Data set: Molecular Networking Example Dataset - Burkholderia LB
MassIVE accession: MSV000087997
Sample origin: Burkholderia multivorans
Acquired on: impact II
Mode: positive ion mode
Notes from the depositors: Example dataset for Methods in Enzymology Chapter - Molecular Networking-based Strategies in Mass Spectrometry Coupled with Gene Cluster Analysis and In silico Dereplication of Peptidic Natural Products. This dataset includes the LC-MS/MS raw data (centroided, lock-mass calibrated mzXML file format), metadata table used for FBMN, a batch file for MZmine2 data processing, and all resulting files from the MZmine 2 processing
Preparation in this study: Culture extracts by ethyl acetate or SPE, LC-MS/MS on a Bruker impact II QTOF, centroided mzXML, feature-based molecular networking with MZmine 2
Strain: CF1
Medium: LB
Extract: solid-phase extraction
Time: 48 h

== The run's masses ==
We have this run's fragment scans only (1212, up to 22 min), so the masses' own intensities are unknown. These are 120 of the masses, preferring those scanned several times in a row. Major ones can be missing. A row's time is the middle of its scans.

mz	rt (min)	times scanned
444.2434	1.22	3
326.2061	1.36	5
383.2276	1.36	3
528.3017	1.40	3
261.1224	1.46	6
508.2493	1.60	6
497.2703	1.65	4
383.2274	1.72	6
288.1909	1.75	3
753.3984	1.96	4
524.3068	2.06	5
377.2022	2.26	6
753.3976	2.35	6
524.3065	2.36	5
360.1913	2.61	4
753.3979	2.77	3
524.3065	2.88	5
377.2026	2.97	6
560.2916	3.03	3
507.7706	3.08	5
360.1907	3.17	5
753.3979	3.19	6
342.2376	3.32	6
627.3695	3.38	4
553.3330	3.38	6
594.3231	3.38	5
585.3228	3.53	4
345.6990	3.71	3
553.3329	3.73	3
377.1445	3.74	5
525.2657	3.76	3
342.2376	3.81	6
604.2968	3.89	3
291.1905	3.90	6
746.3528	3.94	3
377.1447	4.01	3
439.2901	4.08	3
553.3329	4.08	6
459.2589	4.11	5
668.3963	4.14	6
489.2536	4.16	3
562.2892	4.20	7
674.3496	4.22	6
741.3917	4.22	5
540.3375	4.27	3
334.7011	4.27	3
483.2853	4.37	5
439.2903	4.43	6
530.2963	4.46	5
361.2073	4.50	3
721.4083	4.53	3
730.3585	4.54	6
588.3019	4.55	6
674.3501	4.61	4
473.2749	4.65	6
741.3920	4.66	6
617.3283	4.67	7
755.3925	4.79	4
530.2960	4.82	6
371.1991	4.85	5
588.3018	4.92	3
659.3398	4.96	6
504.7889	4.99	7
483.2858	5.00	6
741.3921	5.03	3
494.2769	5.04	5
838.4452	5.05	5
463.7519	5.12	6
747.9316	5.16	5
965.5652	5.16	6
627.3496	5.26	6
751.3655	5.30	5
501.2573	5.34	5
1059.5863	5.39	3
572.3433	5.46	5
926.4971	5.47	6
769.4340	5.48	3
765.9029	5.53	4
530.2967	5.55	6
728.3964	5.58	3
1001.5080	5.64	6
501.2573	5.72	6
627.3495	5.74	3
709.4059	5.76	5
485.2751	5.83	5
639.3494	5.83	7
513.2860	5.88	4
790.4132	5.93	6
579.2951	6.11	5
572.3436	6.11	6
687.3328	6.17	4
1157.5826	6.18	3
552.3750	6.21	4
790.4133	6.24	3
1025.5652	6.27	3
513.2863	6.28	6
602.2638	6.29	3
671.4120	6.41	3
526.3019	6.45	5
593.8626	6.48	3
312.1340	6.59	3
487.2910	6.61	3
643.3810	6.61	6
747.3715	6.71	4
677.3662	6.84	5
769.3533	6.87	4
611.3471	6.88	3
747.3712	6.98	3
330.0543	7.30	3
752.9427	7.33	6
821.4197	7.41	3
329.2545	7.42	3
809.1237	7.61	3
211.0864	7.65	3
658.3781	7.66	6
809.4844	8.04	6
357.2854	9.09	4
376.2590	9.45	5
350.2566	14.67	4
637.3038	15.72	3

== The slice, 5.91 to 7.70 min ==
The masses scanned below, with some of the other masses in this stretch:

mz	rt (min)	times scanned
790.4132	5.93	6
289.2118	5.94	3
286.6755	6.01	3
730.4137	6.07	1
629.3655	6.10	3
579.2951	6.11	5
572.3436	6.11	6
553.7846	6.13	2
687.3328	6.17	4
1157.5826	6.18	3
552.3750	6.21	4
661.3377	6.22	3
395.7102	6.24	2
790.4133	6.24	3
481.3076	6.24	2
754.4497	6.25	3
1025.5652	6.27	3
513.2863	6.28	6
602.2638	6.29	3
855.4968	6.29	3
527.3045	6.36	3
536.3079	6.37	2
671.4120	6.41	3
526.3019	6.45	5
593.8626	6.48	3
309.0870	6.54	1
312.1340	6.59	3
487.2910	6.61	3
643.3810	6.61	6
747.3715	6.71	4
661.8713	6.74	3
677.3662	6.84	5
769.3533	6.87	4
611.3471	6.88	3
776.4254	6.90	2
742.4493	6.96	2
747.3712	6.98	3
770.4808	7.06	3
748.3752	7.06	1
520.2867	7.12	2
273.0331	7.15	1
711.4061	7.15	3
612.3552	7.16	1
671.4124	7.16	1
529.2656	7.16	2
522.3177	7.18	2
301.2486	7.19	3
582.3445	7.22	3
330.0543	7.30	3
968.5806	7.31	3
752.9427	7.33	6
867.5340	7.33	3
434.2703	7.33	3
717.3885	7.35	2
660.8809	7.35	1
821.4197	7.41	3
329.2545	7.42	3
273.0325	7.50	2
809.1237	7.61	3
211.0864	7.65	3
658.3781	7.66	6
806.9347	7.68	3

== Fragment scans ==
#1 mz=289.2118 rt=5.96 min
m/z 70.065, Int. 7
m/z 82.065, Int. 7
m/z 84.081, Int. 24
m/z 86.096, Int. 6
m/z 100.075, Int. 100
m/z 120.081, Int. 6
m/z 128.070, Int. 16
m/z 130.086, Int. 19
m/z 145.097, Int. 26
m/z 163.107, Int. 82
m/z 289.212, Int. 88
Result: Ion C14H29N2O4+, likely [M+H]+ of C14H28N2O4; structure open. (p = 0.99)

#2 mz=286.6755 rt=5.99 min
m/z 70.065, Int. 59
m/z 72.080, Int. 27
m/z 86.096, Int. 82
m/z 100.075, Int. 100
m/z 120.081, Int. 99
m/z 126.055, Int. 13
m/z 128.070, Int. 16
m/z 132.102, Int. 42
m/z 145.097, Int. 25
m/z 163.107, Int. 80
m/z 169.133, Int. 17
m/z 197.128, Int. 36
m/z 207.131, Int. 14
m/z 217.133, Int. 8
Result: Low-mass fragments fit 86.096 C5H12N+, 72.080 C4H10N+, 70.065 C4H8N+. Often a marker: 86.096 (leucine or isoleucine immonium), 70.065 (proline immonium); isomers are possible. No formula scored well. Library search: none.

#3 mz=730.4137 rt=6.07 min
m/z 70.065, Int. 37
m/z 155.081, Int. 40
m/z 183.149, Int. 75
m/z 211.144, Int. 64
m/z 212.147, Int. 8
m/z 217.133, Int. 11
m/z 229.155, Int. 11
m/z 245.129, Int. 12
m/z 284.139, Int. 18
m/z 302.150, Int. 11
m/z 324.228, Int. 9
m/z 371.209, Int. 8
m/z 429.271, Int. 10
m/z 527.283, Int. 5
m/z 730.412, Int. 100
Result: Assigned ions: 211.144 C11H19N2O2+, 183.149 C10H19N2O+, 155.081 C7H11N2O2+, 70.065 C4H8N+. Ion C36H56N7O9+, likely [M+H]+ of C36H55N7O9; structure open. (p = 0.93) Class: Polypeptides.

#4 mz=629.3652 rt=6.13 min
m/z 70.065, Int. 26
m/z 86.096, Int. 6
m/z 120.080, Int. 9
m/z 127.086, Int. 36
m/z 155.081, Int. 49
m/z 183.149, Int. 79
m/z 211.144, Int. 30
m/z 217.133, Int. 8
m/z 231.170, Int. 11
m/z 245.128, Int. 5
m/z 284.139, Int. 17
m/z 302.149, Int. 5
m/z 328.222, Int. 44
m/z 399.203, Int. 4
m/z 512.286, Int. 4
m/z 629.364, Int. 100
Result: [M+H]+ of C32H48N6O7; a weak lead is CCC(C)C(NC(=O)C1CCCN1C(=O)C(Cc1ccccc1)NC(=O)C1CCCN1C(=O)CN)C(=O)NC(C(=O)O)C(C)C or something close to it. (p = 0.52). Class: Polypeptides.
Possible structures for C32H48N6O7 [M+H]+ (probability): CCC(C)C(NC(=O)C1CCCN1C(=O)C(Cc1ccccc1)NC(=O)C1CCCN1C(=O)CN)C(=O)NC(C(=O)O)C(C)C (42%) | CC(C)CC(NC(=O)C1CCCN1C(=O)C(Cc1ccccc1)NC(=O)C1CCCN1C(=O)CN)C(=O)NC(C(=O)O)C(C)C (in silico) (7%) | none of these (51%)

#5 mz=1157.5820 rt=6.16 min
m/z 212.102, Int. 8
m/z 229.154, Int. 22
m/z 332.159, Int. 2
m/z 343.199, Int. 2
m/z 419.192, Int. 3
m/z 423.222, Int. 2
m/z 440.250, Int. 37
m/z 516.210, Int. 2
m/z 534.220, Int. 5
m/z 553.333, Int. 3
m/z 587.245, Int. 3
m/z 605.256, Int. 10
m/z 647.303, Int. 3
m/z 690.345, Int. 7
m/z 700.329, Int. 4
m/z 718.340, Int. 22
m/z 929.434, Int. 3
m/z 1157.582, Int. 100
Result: Ion formula probably C53H81N12O17+. (p = 0.51)

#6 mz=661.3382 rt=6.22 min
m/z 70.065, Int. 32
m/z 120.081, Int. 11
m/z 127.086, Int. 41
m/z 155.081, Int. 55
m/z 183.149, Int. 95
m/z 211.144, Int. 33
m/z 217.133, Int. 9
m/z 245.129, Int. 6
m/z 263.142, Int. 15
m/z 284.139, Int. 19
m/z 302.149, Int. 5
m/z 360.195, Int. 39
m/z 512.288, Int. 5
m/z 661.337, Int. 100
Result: Ion C32H49N6O7S+, likely [M+H]+ of C32H48N6O7S; structure open. (p = 0.96). Class: Polypeptides.
Possible structures for C32H48N6O7S [M+H]+ (probability): CSCCC(NC(=O)C(CC(C)C)NC(=O)C1CCCN1C(=O)C(Cc1ccccc1)NC(=O)C1CCCN1C(=O)CN)C(=O)O (in silico) (16%) | CCC(C)C(NC(=O)C1CCCN1C(=O)C(Cc1ccccc1)NC(=O)C1CCCN1C(=O)CN)C(=O)NC(CCSC)C(=O)O (in silico) (5%) | none of these (79%)

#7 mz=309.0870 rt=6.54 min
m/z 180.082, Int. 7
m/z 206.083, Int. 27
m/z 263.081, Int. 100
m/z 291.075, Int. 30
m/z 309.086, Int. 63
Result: Ion C17H13N2O4+, likely [M+H]+ of C17H12N2O4; structure open. (p = 0.90).
Possible structures for C17H12N2O4 [M+H]+ (probability): Flazin, O=C(O)c1cc2c([nH]c3ccccc32)c(-c2ccc(CO)o2)n1 (40%) | Chaetominedione, O=c1[nH]c(O)c2cc3ccccc3nc2c1-c1ccc(CO)o1 (20%) | O=C(O)CN1C(=O)c2ccccc2N2C(=O)c3ccccc3C12 (8%) | O=C1OCC2=C1C(c1ccccn1)c1cc3c(cc1N2)OCO3 (3%) | none of these (29%)

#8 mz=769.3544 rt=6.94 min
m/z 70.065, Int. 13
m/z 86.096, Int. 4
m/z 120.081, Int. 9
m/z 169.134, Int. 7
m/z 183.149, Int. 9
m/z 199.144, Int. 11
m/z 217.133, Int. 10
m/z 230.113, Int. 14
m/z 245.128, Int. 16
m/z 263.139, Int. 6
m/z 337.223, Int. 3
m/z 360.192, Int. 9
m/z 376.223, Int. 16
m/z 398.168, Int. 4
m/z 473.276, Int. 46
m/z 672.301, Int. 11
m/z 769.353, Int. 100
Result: Ion C39H50N6NaO9+, likely [M+Na]+ of C39H50N6O9; structure open. (p = 0.88) Class: Polypeptides. This ion alone may not settle the call.

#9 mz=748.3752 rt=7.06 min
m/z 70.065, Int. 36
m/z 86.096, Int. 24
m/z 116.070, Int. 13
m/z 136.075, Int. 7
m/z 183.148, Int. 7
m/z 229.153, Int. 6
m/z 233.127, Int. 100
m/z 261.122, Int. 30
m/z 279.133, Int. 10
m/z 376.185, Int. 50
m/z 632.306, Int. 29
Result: Ion C39H51N6O9+, likely [M+H]+ of C39H50N6O9; structure open. The selected precursor is its M+1 isotope peak. (p = 0.82)

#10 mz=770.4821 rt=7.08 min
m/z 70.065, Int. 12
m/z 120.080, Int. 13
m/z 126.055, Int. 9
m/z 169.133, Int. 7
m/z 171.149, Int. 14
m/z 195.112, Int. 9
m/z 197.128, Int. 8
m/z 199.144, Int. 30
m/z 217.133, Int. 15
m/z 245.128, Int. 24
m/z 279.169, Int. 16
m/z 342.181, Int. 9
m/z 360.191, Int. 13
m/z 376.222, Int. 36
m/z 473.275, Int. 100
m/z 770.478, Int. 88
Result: Ion C40H64N7O8+, likely [M+H]+ of C40H63N7O8; structure open. (p = 0.75).
Possible structures for C40H63N7O8 [M+H]+ (probability): CC(C)CC(NC(=O)C(Cc1ccccc1)NC(=O)C1CCCN1C(=O)C1CCCN1C(=O)C(NC(=O)C(NC(=O)C(N)C(C)C)C(C)C)C(C)C)C(=O)O (in silico) (14%) | none of these (86%)

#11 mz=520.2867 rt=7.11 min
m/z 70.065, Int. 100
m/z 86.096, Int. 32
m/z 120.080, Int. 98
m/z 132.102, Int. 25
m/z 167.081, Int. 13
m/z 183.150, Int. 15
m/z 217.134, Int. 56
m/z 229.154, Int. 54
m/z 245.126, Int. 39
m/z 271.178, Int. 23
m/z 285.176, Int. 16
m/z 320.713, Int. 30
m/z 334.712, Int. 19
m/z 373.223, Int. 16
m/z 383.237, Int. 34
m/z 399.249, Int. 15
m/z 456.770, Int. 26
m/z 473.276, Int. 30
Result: Low-mass fragments fit 86.096 C5H12N+, 70.065 C4H8N+. Often a marker: 86.096 (leucine or isoleucine immonium), 70.065 (proline immonium); isomers are possible. No formula scored well. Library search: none.

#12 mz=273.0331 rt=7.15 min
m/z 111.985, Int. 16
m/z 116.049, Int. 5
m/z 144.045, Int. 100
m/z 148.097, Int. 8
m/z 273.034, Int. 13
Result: Ion C13H9N2O3S+, likely [M+H]+ of C13H8N2O3S; structure open. (p = 0.89). Class: Indoles and derivatives.
Possible structures for C13H8N2O3S [M+H]+ (probability): Indolokine A5, O=C(O)c1csc(C(=O)c2c[nH]c3ccccc23)n1 (35%) | 1H-indole-3-carbonyl 1,3-thiazole-4-carboxylate, O=C(OC(=O)c1c[nH]c2ccccc12)c1cscn1 (3%) | none of these (62%)

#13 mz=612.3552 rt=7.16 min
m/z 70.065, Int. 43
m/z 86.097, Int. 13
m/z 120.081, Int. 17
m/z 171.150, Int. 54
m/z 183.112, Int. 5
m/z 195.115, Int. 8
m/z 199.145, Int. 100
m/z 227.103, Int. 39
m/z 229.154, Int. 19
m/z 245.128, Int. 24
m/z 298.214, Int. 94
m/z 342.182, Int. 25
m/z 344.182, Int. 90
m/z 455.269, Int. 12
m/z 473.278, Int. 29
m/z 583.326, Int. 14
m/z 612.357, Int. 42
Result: Low-mass fragments fit 120.081 C8H10N+, 86.097 C5H12N+, 70.065 C4H8N+. Often a marker: 120.081 (phenylalanine immonium), 70.065 (proline immonium); isomers are possible. No formula scored well. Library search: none.

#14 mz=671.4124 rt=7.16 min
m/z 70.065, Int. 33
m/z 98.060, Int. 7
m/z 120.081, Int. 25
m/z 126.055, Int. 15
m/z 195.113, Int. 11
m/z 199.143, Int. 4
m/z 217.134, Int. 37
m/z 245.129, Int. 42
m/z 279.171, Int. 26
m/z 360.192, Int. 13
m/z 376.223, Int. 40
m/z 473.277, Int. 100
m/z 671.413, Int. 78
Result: [M+H]+ of C35H54N6O7; a weak lead is CC(C)CC(NC(=O)C(Cc1ccccc1)NC(=O)C1CCCN1C(=O)C1CCCN1C(=O)C(NC(=O)C(N)C(C)C)C(C)C)C(=O)O or something close to it. (p = 0.52). Class: Polypeptides.
Possible structures for C35H54N6O7 [M+H]+ (probability): CC(C)CC(NC(=O)C(Cc1ccccc1)NC(=O)C1CCCN1C(=O)C1CCCN1C(=O)C(NC(=O)C(N)C(C)C)C(C)C)C(=O)O (28%) | CCC(C)C(NC(=O)C(Cc1ccccc1)NC(=O)C1CCCN1C(=O)C1CCCN1C(=O)C(NC(=O)C(N)C(C)C)C(C)C)C(=O)O (in silico) (3%) | none of these (69%)

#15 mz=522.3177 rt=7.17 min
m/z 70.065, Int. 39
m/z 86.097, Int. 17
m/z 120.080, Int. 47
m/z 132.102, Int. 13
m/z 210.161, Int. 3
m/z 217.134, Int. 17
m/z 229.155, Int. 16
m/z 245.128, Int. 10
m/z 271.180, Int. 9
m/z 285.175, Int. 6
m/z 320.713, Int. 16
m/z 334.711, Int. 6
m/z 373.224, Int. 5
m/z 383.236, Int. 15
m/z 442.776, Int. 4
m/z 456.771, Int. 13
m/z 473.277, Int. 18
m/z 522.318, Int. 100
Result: Low-mass fragments fit 86.097 C5H12N+, 70.065 C4H8N+. Often a marker: 86.097 (leucine or isoleucine immonium), 70.065 (proline immonium); isomers are possible. No formula scored well. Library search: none.

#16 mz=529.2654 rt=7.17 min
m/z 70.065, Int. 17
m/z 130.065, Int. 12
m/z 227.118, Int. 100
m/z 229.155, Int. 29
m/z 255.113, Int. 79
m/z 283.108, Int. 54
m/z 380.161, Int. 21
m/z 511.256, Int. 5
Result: Composition C27H37N4O7+; not identified further. This ion alone may not settle the call. (p = 0.94)

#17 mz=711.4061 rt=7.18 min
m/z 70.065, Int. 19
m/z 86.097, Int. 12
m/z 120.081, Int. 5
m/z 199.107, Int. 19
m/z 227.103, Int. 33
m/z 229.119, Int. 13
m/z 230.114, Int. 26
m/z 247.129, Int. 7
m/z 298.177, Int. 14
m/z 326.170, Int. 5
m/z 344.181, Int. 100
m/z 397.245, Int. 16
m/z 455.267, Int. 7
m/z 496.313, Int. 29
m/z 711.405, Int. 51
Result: Low-mass fragments fit 86.097 C5H12N+, 70.065 C4H8N+. Often a marker: 70.065 (proline immonium); isomers are possible. No formula scored well. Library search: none.

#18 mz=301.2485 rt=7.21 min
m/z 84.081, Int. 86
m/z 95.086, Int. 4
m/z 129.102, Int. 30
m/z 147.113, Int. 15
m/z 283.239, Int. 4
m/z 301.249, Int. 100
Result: Tentatively Lys-C10:0, CCCCCCCCCC(=O)NC(CCCCN)C(=O)O (C16H32N2O3, [M+H]+). (p = 0.64). Class: Carboxylic acids and derivatives.
Possible structures for C16H32N2O3 [M+H]+ (probability): Lys-C10:0, CCCCCCCCCC(=O)NC(CCCCN)C(=O)O (64%) | none of these (36%)

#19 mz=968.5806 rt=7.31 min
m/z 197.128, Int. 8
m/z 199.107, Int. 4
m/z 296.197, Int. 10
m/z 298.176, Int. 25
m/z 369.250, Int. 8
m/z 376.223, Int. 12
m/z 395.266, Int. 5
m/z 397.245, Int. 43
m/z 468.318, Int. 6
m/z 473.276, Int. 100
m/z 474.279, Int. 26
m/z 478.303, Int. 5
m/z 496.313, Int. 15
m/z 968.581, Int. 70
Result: [M+H]+ of C49H77N9O11; a weak lead is CC(C)CC(NC(=O)C(Cc1ccccc1)NC(=O)C1CCCN1C(=O)C1CCCN1C(=O)C(NC(=O)C(NC(=O)C(NC(=O)C1CCCN1C(=O)C(N)C(C)O)C(C)C)C(C)C)C(C)C)C(=O)O or something close to it. (p = 0.51). Class: Polypeptides.
Possible structures for C49H77N9O11 [M+H]+ (probability): CC(C)CC(NC(=O)C(Cc1ccccc1)NC(=O)C1CCCN1C(=O)C1CCCN1C(=O)C(NC(=O)C(NC(=O)C(NC(=O)C1CCCN1C(=O)C(N)C(C)O)C(C)C)C(C)C)C(C)C)C(=O)O (38%) | none of these (62%)

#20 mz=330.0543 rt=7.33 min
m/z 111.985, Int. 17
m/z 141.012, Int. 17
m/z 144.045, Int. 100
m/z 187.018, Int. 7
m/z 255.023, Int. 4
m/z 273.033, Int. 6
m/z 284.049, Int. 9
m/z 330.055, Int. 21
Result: Assigned ions: 284.049 C14H10N3O2S+, 273.033 C13H9N2O3S+, 255.023 C13H7N2O2S+, 144.045 C9H6NO+, 141.012 C5H5N2OS+, 111.985 C4H2NOS+. Likely Indolokine A3, O=C(O)CNC(=O)c1csc(C(=O)c2c[nH]c3ccccc23)n1 (C15H11N3O4S, [M+H]+). (p = 0.79). Class: Carboxylic acids and derivatives.
Possible structures for C15H11N3O4S [M+H]+ (probability): Indolokine A3, O=C(O)CNC(=O)c1csc(C(=O)c2c[nH]c3ccccc23)n1 (79%) | none of these (21%)

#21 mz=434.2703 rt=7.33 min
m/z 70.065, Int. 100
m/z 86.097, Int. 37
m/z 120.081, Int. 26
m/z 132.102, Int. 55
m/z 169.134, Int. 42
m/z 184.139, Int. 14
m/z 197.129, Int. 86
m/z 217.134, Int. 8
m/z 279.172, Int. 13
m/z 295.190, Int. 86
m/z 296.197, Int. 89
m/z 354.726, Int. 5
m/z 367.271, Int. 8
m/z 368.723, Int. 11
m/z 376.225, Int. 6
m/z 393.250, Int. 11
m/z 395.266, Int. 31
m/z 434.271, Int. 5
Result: Low-mass fragments fit 120.081 C8H10N+, 86.097 C5H12N+, 70.065 C4H8N+. Often a marker: 120.081 (phenylalanine immonium), 86.097 (leucine or isoleucine immonium), 70.065 (proline immonium); isomers are possible. No formula scored well. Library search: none.

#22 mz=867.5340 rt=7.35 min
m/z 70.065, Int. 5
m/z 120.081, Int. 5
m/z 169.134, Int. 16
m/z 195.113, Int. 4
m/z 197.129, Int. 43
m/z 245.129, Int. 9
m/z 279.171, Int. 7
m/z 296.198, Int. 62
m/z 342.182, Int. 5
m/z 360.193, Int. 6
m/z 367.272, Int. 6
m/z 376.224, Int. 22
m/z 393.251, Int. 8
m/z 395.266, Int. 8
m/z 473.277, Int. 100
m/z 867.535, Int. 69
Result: Ion formula probably C45H71N8O9+. (p = 0.66)

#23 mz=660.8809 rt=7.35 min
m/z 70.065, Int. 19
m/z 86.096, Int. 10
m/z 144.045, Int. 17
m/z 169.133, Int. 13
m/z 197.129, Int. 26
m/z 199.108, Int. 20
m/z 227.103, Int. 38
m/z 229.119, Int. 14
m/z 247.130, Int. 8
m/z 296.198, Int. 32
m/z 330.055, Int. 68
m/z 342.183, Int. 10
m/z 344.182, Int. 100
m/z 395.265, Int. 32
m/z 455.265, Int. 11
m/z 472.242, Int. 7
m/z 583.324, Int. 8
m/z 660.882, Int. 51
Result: Low-mass fragments fit 86.096 C5H12N+, 70.065 C4H8N+. Often a marker: 70.065 (proline immonium); isomers are possible. No formula scored well. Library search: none.

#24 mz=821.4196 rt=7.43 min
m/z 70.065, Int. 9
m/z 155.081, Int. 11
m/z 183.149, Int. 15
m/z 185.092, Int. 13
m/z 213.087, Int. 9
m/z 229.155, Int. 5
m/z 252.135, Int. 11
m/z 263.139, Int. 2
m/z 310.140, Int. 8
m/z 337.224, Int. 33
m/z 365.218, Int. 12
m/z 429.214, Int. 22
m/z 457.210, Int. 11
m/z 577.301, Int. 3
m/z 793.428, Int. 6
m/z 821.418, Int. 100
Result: Neutral losses: CO to 793.428. Ion C41H57N8O10+, likely [M+H]+ of C41H56N8O10; structure open. (p = 0.89) Class: Carboxylic acids and derivatives.

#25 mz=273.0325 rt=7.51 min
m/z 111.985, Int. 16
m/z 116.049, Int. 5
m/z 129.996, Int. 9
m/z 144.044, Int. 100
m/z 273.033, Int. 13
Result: Likely Indolokine A5, O=C(O)c1csc(C(=O)c2c[nH]c3ccccc23)n1 (C13H8N2O3S, [M+H]+). (p = 0.74). Class: Indoles and derivatives.
Possible structures for C13H8N2O3S [M+H]+ (probability): Indolokine A5, O=C(O)c1csc(C(=O)c2c[nH]c3ccccc23)n1 (74%) | 1H-indole-3-carbonyl 1,3-thiazole-4-carboxylate, O=C(OC(=O)c1c[nH]c2ccccc12)c1cscn1 (3%) | none of these (23%)

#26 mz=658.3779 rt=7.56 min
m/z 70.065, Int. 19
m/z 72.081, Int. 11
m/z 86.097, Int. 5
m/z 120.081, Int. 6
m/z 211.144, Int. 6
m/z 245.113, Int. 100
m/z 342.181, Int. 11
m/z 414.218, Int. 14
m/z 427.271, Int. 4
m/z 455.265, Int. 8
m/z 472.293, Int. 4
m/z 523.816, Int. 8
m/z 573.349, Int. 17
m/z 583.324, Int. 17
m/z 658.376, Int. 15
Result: Low-mass fragments fit 72.081 C4H10N+, 70.065 C4H8N+. Often a marker: 70.065 (proline immonium); isomers are possible. No formula scored well. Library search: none.

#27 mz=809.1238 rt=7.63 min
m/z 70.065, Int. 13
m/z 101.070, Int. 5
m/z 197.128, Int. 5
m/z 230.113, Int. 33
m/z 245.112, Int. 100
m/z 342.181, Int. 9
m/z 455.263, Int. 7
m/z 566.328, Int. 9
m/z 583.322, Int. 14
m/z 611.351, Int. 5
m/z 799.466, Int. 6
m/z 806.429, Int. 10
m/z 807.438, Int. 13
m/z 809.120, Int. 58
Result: Low-mass fragments fit 101.070 C4H9N2O+, 70.065 C4H8N+. No formula scored well. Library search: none.

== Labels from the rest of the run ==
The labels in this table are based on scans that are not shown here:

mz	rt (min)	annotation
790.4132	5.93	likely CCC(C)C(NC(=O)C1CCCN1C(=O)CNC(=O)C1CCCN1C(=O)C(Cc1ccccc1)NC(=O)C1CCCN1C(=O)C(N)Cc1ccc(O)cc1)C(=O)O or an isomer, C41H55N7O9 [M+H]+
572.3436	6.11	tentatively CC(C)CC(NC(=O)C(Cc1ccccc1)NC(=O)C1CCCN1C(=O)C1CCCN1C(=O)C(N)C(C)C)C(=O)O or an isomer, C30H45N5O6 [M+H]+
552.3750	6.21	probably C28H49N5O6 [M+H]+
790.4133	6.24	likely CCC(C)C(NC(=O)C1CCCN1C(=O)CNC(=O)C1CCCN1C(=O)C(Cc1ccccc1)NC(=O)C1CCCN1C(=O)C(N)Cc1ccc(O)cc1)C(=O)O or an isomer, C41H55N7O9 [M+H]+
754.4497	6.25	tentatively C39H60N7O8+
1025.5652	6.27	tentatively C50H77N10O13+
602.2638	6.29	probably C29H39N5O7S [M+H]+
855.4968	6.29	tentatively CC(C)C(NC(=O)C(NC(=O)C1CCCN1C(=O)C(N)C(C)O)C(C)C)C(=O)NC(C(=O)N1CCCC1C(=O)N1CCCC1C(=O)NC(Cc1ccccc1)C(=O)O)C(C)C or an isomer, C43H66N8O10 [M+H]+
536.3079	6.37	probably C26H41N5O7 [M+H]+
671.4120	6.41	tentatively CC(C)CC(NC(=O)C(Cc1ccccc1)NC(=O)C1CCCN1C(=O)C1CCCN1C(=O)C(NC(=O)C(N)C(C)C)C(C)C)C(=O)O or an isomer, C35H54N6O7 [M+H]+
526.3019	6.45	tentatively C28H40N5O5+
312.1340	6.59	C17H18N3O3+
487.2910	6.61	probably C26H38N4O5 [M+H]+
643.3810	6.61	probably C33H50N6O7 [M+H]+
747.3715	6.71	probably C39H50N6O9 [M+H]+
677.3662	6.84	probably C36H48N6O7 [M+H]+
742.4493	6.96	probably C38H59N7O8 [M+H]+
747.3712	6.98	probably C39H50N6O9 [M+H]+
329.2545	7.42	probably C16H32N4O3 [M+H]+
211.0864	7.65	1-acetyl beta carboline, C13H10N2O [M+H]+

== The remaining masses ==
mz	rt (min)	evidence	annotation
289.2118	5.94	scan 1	probably C14H28N2O4 [M+H]+
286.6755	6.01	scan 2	unknown
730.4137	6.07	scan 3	probably C36H55N7O9 [M+H]+
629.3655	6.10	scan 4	tentatively CCC(C)C(NC(=O)C1CCCN1C(=O)C(Cc1ccccc1)NC(=O)C1CCCN1C(=O)CN)C(=O)NC(C(=O)O)C(C)C or an isomer, C32H48N6O7 [M+H]+
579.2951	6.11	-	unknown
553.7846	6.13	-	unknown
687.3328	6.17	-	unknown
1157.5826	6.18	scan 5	tentatively C53H81N12O17+
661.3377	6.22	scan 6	probably C32H48N6O7S [M+H]+
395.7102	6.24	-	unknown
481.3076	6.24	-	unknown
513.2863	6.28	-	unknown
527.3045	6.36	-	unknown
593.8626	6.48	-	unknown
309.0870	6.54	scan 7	probably C17H12N2O4 [M+H]+
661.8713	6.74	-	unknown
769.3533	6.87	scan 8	probably C39H50N6O9 [M+Na]+
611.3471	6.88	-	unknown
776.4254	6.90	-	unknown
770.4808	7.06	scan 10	probably C40H63N7O8 [M+H]+
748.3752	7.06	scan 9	perhaps an isotope peak of C39H51N6O9+
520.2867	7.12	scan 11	unknown
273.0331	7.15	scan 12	probably C13H8N2O3S [M+H]+
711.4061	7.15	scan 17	unknown
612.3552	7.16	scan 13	unknown
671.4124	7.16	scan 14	tentatively CC(C)CC(NC(=O)C(Cc1ccccc1)NC(=O)C1CCCN1C(=O)C1CCCN1C(=O)C(NC(=O)C(N)C(C)C)C(C)C)C(=O)O or an isomer, C35H54N6O7 [M+H]+
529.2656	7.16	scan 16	probably C27H37N4O7+
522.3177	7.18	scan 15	unknown
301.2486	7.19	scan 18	tentatively Lys-C10:0, C16H32N2O3 [M+H]+
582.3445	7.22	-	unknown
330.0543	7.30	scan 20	likely Indolokine A3, C15H11N3O4S [M+H]+
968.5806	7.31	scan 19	tentatively CC(C)CC(NC(=O)C(Cc1ccccc1)NC(=O)C1CCCN1C(=O)C1CCCN1C(=O)C(NC(=O)C(NC(=O)C(NC(=O)C1CCCN1C(=O)C(N)C(C)O)C(C)C)C(C)C)C(C)C)C(=O)O or an isomer, C49H77N9O11 [M+H]+
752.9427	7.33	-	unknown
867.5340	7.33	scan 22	tentatively C45H71N8O9+
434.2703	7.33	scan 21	unknown
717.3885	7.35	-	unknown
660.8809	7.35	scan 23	unknown
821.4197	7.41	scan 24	probably C41H56N8O10 [M+H]+
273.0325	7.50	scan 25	likely Indolokine A5, C13H8N2O3S [M+H]+
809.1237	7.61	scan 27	unknown
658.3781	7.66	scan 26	unknown
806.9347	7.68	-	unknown